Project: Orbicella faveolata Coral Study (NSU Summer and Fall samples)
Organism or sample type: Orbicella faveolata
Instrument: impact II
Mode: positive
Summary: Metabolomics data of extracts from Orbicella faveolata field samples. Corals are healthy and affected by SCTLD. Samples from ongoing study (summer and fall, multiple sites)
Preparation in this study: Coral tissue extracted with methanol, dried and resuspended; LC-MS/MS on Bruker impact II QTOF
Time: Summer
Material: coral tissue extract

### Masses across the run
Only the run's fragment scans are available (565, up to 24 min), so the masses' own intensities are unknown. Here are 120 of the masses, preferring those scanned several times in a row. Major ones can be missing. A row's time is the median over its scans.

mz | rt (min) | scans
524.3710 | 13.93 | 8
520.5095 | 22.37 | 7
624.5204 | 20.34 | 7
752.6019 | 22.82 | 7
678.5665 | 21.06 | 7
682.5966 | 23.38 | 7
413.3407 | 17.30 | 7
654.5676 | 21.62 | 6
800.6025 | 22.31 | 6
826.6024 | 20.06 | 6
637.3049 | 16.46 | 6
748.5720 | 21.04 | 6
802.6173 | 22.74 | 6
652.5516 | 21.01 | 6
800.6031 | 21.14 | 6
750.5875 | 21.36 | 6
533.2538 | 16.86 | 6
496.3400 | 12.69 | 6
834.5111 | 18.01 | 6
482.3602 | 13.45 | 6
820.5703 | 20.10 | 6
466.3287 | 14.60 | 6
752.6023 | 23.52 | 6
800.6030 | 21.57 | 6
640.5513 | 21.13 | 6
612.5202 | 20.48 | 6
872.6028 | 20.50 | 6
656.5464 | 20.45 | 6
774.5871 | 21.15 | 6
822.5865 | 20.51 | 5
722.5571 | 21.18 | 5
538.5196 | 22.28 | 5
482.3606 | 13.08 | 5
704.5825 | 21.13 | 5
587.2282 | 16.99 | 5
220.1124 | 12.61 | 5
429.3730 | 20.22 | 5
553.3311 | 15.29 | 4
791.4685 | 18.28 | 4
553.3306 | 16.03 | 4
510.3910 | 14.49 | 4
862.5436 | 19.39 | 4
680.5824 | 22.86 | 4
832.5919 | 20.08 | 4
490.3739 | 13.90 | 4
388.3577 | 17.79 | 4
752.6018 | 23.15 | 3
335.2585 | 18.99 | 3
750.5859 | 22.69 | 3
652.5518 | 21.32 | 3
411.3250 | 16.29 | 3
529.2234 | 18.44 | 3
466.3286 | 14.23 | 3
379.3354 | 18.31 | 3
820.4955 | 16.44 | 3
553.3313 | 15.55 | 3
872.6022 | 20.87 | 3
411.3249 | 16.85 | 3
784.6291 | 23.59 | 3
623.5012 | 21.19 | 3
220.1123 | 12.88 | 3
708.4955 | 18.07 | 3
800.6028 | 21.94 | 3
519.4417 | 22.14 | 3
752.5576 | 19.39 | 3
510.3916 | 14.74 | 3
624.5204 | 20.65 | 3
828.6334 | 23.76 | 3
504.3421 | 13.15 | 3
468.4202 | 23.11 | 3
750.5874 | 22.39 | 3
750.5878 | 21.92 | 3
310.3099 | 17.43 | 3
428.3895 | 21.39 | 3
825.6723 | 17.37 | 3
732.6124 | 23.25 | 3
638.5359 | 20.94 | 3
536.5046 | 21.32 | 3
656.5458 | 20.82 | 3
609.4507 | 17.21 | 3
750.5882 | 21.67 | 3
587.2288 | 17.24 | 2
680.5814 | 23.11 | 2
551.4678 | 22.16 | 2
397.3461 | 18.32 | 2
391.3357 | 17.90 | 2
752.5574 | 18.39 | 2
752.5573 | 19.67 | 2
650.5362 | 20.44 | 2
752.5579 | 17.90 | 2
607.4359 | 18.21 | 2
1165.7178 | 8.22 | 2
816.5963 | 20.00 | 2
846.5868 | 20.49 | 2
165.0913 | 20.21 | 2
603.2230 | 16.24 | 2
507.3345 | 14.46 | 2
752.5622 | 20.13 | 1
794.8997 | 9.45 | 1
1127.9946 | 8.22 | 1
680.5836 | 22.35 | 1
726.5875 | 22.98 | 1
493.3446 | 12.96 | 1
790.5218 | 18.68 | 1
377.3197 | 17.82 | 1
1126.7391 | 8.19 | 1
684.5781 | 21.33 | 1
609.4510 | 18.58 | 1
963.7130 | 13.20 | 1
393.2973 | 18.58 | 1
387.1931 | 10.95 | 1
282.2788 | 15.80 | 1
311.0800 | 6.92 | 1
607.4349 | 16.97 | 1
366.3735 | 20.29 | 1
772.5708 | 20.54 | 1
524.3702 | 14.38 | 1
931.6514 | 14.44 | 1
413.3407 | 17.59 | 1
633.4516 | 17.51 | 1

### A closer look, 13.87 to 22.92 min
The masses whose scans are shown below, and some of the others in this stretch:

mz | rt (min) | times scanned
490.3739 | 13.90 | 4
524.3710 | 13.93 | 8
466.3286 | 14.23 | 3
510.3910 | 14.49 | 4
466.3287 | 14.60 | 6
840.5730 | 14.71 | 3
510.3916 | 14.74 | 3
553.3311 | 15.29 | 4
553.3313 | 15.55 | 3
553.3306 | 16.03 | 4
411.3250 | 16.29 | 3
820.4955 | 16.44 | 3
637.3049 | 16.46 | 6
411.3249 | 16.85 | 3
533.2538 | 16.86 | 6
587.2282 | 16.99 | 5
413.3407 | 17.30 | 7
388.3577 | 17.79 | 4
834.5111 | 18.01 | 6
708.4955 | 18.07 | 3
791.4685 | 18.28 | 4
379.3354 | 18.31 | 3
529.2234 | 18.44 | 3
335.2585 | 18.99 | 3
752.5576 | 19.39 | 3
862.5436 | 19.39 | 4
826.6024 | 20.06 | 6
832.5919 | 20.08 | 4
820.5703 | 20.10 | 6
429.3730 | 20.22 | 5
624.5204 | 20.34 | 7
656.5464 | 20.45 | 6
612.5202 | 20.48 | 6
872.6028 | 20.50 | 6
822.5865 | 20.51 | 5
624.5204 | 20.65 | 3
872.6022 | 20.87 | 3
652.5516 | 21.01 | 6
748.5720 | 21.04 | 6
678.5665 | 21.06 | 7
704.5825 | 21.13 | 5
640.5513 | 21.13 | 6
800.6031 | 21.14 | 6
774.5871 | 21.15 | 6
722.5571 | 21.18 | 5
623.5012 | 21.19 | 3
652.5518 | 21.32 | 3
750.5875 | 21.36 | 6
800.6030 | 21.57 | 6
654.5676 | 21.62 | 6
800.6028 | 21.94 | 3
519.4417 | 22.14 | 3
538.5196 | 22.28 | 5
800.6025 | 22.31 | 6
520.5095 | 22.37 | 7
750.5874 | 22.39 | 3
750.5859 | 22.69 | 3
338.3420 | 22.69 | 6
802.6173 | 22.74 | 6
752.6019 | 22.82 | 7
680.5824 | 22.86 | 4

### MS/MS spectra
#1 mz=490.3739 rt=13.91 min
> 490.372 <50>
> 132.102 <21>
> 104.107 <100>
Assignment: [M+H]+ of C26H51NO7; probably LDGCC 16:0, CCCCCCCCCCCCCCCC(=O)OCC(O)COC(OCC[N+](C)(C)C)C(=O)[O-] or a near isomer.
Peak formulas, by exact mass: 490.372 precursor | 132.102 C6H14NO2+ | 104.107 C5H14NO+

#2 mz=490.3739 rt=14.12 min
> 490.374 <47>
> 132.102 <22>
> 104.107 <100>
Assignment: [M+H]+ of C26H51NO7; probably LDGCC 16:0, CCCCCCCCCCCCCCCC(=O)OCC(O)COC(OCC[N+](C)(C)C)C(=O)[O-] or a near isomer.
Peak formulas, by exact mass: 490.374 precursor | 132.102 C6H14NO2+ | 104.107 C5H14NO+

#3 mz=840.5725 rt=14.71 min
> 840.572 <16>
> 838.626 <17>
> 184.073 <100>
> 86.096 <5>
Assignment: Ion formula probably C46H83NO10P+.
Peak formulas, by exact mass: 840.572 precursor | 184.073 C5H15NO4P+ | 86.096 C5H12N+

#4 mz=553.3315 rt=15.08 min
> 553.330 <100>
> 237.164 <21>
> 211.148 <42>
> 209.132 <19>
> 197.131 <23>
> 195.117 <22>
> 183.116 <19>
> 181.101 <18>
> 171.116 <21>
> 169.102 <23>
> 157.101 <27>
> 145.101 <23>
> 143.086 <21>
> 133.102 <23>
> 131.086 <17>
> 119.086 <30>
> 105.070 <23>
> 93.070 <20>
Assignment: Candidate ion formulas, none certain: C37H45O4+, score 0.60. Under C37H45O4+: assigned product ions: 237.164 C18H21+, 211.148 C16H19+, 209.132 C16H17+, 195.117 C15H15+, 183.116 C14H15+, 181.101 C14H13+, 171.116 C13H15+, 169.102 C13H13+, 157.101 C12H13+, 145.101 C11H13+, 143.086 C11H11+, 133.102 C10H13+, 131.086 C10H11+, 119.086 C9H11+, 105.070 C8H9+, 93.070 C7H9+.

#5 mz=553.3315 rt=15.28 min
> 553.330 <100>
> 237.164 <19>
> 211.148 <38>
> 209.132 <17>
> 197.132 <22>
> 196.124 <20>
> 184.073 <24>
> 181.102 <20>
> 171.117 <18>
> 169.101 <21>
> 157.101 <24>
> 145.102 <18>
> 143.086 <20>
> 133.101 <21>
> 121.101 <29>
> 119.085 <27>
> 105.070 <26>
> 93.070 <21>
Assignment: Candidate ion formulas, none certain: C37H45O4+, score 0.77. Under C37H45O4+: fragment formulas: 237.164 C18H21+, 211.148 C16H19+, 209.132 C16H17+, 197.132 C15H17+, 181.102 C14H13+, 171.117 C13H15+, 169.101 C13H13+, 157.101 C12H13+, 145.102 C11H13+, 143.086 C11H11+, 133.101 C10H13+, 121.101 C9H13+, 119.085 C9H11+, 105.070 C8H9+, 93.070 C7H9+.

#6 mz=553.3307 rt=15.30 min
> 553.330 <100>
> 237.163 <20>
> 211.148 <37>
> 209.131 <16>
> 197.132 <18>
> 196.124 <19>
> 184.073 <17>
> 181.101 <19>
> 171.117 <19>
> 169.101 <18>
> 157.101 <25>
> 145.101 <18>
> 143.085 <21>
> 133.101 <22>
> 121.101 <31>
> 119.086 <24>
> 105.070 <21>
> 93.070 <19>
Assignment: Candidate ion formulas, none certain: C37H45O4+, score 0.86. Under C37H45O4+: peaks explained: 237.163 C18H21+, 211.148 C16H19+, 181.101 C14H13+, 171.117 C13H15+, 169.101 C13H13+, 157.101 C12H13+, 145.101 C11H13+, 143.085 C11H11+, 133.101 C10H13+, 121.101 C9H13+, 119.086 C9H11+, 105.070 C8H9+, 93.070 C7H9+.

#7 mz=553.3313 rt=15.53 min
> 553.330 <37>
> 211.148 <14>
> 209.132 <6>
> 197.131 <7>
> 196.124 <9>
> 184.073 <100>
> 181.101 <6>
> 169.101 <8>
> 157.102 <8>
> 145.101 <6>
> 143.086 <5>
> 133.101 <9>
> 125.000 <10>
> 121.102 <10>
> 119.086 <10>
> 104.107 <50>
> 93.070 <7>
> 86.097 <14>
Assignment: By mass alone: 169.101 C13H13+, 157.102 C12H13+, 145.101 C11H13+, 143.086 C11H11+, 133.101 C10H13+, 121.102 C9H13+, 119.086 C9H11+, 104.107 C5H14NO+, 93.070 C7H9+, 86.097 C5H12N+. Commonly read as 104.107 (choline), though other structures fit.

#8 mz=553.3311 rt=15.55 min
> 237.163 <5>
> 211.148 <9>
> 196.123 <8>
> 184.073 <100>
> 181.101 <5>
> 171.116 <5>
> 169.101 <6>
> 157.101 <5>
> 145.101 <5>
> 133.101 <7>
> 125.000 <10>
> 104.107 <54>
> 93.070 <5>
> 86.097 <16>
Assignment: By mass alone: 169.101 C13H13+, 157.101 C12H13+, 133.101 C10H13+, 104.107 C5H14NO+, 93.070 C7H9+, 86.097 C5H12N+. Commonly read as 104.107 (choline), though other structures fit.

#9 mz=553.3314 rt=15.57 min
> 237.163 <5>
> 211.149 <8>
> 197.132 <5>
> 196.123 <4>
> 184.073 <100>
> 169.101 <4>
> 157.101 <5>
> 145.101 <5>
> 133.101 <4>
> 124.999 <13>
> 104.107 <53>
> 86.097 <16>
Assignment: By mass alone: 104.107 C5H14NO+, 86.097 C5H12N+. Commonly read as 104.107 (choline), though other structures fit.

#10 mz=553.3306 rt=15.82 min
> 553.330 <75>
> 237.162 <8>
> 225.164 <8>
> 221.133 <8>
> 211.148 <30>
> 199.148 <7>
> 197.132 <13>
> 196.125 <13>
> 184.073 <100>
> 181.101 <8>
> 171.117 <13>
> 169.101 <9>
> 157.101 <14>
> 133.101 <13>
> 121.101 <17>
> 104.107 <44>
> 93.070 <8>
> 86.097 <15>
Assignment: By mass alone: 171.117 C13H15+, 169.101 C13H13+, 157.101 C12H13+, 121.101 C9H13+, 104.107 C5H14NO+, 93.070 C7H9+, 86.097 C5H12N+. Commonly read as 104.107 (choline), though other structures fit.

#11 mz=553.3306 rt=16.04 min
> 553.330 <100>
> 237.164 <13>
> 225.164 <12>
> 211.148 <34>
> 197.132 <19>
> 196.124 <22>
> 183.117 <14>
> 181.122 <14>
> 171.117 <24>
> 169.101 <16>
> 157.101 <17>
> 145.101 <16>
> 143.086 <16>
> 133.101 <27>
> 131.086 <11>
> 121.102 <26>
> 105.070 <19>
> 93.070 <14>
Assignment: Candidate ion formulas, none certain: C37H45O4+, score 0.77. Under C37H45O4+: assigned ions: 237.164 C18H21+, 225.164 C17H21+, 211.148 C16H19+, 183.117 C14H15+, 181.122 C11H17O2+, 171.117 C13H15+, 169.101 C13H13+, 157.101 C12H13+, 145.101 C11H13+, 143.086 C11H11+, 133.101 C10H13+, 131.086 C10H11+, 121.102 C9H13+, 105.070 C8H9+, 93.070 C7H9+.

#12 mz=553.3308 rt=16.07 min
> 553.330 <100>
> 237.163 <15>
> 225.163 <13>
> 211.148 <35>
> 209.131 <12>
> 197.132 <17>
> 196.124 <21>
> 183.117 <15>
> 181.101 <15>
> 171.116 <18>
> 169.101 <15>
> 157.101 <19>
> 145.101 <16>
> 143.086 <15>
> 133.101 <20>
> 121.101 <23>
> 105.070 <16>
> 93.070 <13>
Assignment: By mass alone: 171.116 C13H15+, 169.101 C13H13+, 157.101 C12H13+, 145.101 C11H13+, 143.086 C11H11+, 133.101 C10H13+, 121.101 C9H13+, 105.070 C8H9+, 93.070 C7H9+.

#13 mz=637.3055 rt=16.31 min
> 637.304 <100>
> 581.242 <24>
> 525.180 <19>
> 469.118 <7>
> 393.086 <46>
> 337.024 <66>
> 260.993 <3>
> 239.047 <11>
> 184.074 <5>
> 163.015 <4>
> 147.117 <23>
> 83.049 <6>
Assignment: Tentatively CC(C)(C)c1ccc(OP2(=O)OCC3(CO2)COP(=O)(Oc2ccc(C(C)(C)C)cc2C(C)(C)C)OC3)c(C(C)(C)C)c1 (C33H50O8P2, [M+H]+).
Peak formulas, by exact mass: 637.304 precursor | 581.242 C29H43O8P2+ loss of C4H8 | 525.180 C25H35O8P2+ | 469.118 C21H27O8P2+ | 393.086 C15H23O8P2+ | 337.024 C11H15O8P2+ | 260.993 C5H11O8P2+ | 239.047 C11H12O4P+ | 163.015 C5H8O4P+ | 147.117 C11H15+ | 83.049 C5H7O+
Chance of each structure for C33H50O8P2 [M+H]+: 0.64 CC(C)(C)c1ccc(OP2(=O)OCC3(CO2)COP(=O)(Oc2ccc(C(C)(C)C)cc2C(C)(C)C)OC3)c(C(C)(C)C)c1 | 0.36 none of these

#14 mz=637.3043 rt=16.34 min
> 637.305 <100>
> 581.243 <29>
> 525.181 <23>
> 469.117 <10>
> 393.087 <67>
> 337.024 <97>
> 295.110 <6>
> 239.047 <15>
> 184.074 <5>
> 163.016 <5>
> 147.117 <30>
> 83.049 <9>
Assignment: Tentatively CC(C)(C)c1ccc(OP2(=O)OCC3(CO2)COP(=O)(Oc2ccc(C(C)(C)C)cc2C(C)(C)C)OC3)c(C(C)(C)C)c1 (C33H50O8P2, [M+H]+).
Peak formulas, by exact mass: 637.305 precursor | 581.243 C29H43O8P2+ loss of C4H8 | 525.181 C25H35O8P2+ | 469.117 C21H27O8P2+ | 393.087 C15H23O8P2+ | 337.024 C11H15O8P2+ | 295.110 C15H20O4P+ | 239.047 C11H12O4P+ | 163.016 C5H8O4P+ | 147.117 C11H15+ | 83.049 C5H7O+
Chance of each structure for C33H50O8P2 [M+H]+: 0.63 CC(C)(C)c1ccc(OP2(=O)OCC3(CO2)COP(=O)(Oc2ccc(C(C)(C)C)cc2C(C)(C)C)OC3)c(C(C)(C)C)c1 | 0.37 none of these

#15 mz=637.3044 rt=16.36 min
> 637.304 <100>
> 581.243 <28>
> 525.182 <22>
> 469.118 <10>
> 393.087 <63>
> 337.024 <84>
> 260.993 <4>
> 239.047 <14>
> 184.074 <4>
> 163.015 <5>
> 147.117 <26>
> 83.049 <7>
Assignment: Tentatively CC(C)(C)c1ccc(OP2(=O)OCC3(CO2)COP(=O)(Oc2ccc(C(C)(C)C)cc2C(C)(C)C)OC3)c(C(C)(C)C)c1 (C33H50O8P2, [M+H]+).
Peak formulas, by exact mass: 637.304 precursor | 581.243 C29H43O8P2+ loss of C4H8 | 525.182 C25H35O8P2+ | 469.118 C21H27O8P2+ | 393.087 C15H23O8P2+ | 337.024 C11H15O8P2+ | 260.993 C5H11O8P2+ | 239.047 C11H12O4P+ | 163.015 C5H8O4P+ | 147.117 C11H15+ | 83.049 C5H7O+
Chance of each structure for C33H50O8P2 [M+H]+: 0.64 CC(C)(C)c1ccc(OP2(=O)OCC3(CO2)COP(=O)(Oc2ccc(C(C)(C)C)cc2C(C)(C)C)OC3)c(C(C)(C)C)c1 | 0.36 none of these

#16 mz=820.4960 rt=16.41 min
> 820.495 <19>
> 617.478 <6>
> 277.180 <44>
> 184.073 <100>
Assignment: Ion formula probably C41H75NO13P+.
Peak formulas, by exact mass: 820.495 precursor | 617.478 C38H65O6+ | 277.180 C17H25O3+ | 184.073 C5H15NO4P+

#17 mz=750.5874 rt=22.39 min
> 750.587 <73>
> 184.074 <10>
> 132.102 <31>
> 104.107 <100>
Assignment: The ion is C44H80NO8+.
Peak formulas, by exact mass: 750.587 precursor | 132.102 C6H14NO2+ | 104.107 C5H14NO+

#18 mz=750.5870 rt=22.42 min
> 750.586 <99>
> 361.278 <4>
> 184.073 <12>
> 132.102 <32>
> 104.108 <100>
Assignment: The ion is C44H80NO8+.
Peak formulas, by exact mass: 750.586 precursor | 132.102 C6H14NO2+ | 104.108 C5H14NO+

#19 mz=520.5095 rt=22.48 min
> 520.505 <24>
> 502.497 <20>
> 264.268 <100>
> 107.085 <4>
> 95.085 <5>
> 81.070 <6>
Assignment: The ion is C34H66NO2+.
Peak formulas, by exact mass: 520.505 precursor | 502.497 C34H64NO+ loss of H2O | 264.268 C18H34N+ | 107.085 C8H11+ | 95.085 C7H11+ | 81.070 C6H9+

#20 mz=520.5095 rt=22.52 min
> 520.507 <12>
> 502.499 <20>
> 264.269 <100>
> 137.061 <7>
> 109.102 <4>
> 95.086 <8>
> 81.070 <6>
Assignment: The ion is C34H66NO2+. Class: Sphingolipids.
Peak formulas, by exact mass: 520.507 precursor | 502.499 C34H64NO+ loss of H2O | 264.269 C18H34N+ | 137.061 C8H9O2+ | 109.102 C8H13+ | 95.086 C7H11+ | 81.070 C6H9+

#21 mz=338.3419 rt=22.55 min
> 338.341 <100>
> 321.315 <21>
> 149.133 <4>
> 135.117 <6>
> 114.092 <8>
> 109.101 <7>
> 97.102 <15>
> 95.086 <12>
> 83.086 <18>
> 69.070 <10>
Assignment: Tentative: FA 22:1 amide (C22H43NO, [M+H]+).
Peak formulas, by exact mass: 338.341 precursor | 321.315 C22H41O+ loss of NH3 | 149.133 C11H17+ | 135.117 C10H15+ | 114.092 C6H12NO+ | 109.101 C8H13+ | 97.102 C7H13+ | 95.086 C7H11+ | 83.086 C6H11+ | 69.070 C5H9+

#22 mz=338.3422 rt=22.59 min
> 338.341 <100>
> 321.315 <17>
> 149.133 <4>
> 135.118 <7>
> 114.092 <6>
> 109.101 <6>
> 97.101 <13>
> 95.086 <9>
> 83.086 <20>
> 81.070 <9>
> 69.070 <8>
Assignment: C22H43NO, [M+H]+: FA 22:1 amide or an isomer (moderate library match).
Peak formulas, by exact mass: 338.341 precursor | 321.315 C22H41O+ loss of NH3 | 149.133 C11H17+ | 135.118 C10H15+ | 114.092 C6H12NO+ | 109.101 C8H13+ | 97.101 C7H13+ | 95.086 C7H11+ | 83.086 C6H11+ | 81.070 C6H9+ | 69.070 C5H9+

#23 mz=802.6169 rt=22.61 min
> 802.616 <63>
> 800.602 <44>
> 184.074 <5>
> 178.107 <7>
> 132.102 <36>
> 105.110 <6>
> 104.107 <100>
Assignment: C48H84NO8+; most likely C48H83NO8 as [M+H]+. No structure assigned.
Peak formulas, by exact mass: 802.616 precursor | 178.107 C7H16NO4+ | 132.102 C6H14NO2+ | 104.107 C5H14NO+

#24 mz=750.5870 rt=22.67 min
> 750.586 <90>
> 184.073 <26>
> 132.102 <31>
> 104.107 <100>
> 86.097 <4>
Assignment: The ion is C44H80NO8+.
Peak formulas, by exact mass: 750.586 precursor | 132.102 C6H14NO2+ | 104.107 C5H14NO+ | 86.097 C5H12N+

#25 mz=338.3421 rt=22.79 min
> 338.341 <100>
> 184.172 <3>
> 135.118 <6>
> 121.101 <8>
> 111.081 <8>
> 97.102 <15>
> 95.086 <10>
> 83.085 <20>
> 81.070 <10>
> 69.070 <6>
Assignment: The ion is C22H44NO+.
Peak formulas, by exact mass: 338.341 precursor | 135.118 C10H15+ | 121.101 C9H13+ | 111.081 C7H11O+ | 97.102 C7H13+ | 95.086 C7H11+ | 83.085 C6H11+ | 81.070 C6H9+ | 69.070 C5H9+

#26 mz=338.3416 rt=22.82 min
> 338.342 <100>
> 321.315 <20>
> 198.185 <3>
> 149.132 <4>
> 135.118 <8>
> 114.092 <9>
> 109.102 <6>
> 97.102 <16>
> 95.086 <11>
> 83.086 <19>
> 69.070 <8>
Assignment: C22H43NO, [M+H]+: FA 22:1 amide or an isomer (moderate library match). Double-bond position and branching are not determined.
Peak formulas, by exact mass: 338.342 precursor | 321.315 C22H41O+ loss of NH3 | 149.132 C11H17+ | 135.118 C10H15+ | 114.092 C6H12NO+ | 109.102 C8H13+ | 97.102 C7H13+ | 95.086 C7H11+ | 83.086 C6H11+ | 69.070 C5H9+

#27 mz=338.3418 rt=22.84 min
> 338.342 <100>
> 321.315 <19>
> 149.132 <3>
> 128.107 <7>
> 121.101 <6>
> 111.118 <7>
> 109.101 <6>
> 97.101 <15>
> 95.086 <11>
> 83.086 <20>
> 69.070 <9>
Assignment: Tentative: FA 22:1 amide (C22H43NO, [M+H]+).
Peak formulas, by exact mass: 338.342 precursor | 321.315 C22H41O+ loss of NH3 | 149.132 C11H17+ | 121.101 C9H13+ | 111.118 C8H15+ | 109.101 C8H13+ | 97.101 C7H13+ | 95.086 C7H11+ | 83.086 C6H11+ | 69.070 C5H9+

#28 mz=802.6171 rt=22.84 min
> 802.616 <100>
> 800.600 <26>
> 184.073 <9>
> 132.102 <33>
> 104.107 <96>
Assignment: C48H84NO8+; most likely C48H83NO8 as [M+H]+. No structure assigned.
Peak formulas, by exact mass: 802.616 precursor | 132.102 C6H14NO2+ | 104.107 C5H14NO+

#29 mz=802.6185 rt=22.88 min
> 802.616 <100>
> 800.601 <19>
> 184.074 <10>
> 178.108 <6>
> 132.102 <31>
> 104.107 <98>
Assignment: C48H84NO8+; most likely C48H83NO8 as [M+H]+. No structure assigned. Class: Glycerolipids.
Peak formulas, by exact mass: 802.616 precursor | 178.108 C7H16NO4+ | 132.102 C6H14NO2+ | 104.107 C5H14NO+

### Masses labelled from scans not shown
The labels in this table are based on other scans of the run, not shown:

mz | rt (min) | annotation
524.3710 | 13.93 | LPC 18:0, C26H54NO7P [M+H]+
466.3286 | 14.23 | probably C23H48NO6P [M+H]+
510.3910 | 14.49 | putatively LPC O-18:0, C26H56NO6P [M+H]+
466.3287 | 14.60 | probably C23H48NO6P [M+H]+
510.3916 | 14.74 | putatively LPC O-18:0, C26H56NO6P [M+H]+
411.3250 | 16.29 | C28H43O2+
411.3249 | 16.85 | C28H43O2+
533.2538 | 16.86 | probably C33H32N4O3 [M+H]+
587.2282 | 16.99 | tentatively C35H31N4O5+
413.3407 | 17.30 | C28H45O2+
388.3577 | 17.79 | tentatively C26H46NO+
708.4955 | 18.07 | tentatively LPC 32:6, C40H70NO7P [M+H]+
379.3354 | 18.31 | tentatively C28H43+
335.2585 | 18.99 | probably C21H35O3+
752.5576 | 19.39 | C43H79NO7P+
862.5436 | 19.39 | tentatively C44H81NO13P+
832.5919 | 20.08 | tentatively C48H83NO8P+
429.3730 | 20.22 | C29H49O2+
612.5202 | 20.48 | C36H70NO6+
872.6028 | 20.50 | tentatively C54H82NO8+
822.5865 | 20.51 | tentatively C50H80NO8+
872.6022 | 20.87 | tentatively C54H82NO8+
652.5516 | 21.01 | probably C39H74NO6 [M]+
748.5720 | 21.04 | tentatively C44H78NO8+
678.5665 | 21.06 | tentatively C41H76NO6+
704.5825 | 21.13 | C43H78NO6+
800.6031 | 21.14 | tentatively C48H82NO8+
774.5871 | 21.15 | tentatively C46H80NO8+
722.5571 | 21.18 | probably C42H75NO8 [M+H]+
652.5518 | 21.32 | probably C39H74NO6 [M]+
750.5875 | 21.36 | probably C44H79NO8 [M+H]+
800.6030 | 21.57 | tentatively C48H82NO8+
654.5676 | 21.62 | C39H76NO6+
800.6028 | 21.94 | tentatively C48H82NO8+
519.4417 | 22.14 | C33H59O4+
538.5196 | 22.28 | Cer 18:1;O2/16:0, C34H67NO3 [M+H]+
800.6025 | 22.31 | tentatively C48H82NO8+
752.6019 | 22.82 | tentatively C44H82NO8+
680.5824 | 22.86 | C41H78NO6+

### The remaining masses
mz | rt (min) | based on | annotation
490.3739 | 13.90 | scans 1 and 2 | likely LDGCC 16:0 or an isomer, C26H51NO7 [M+H]+
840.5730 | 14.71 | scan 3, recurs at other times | tentatively C46H83NO10P+ (perhaps background, or a peak's tail)
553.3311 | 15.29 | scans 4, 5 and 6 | no label
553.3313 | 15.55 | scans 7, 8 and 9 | no label
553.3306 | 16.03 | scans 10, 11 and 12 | no label
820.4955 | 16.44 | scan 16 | tentatively C41H75NO13P+
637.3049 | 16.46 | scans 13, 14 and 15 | tentatively CC(C)(C)c1ccc(OP2(=O)OCC3(CO2)COP(=O)(Oc2ccc(C(C)(C)C)cc2C(C)(C)C)OC3)c(C(C)(C)C)c1, C33H50O8P2 [M+H]+, usually a lab contaminant
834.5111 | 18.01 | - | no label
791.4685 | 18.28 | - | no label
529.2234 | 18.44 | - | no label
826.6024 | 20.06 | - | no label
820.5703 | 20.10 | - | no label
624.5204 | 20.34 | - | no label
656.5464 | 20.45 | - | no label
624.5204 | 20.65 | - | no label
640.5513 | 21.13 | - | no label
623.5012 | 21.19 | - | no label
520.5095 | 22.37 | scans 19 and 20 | C34H66NO2+
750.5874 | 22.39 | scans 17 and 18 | C44H80NO8+
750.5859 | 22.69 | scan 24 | C44H80NO8+
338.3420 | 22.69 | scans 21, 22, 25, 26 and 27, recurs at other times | tentatively FA 22:1 amide or an isomer, C22H43NO [M+H]+, usually a lab contaminant (perhaps background, or a peak's tail)
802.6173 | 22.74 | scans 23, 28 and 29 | probably C48H83NO8 [M+H]+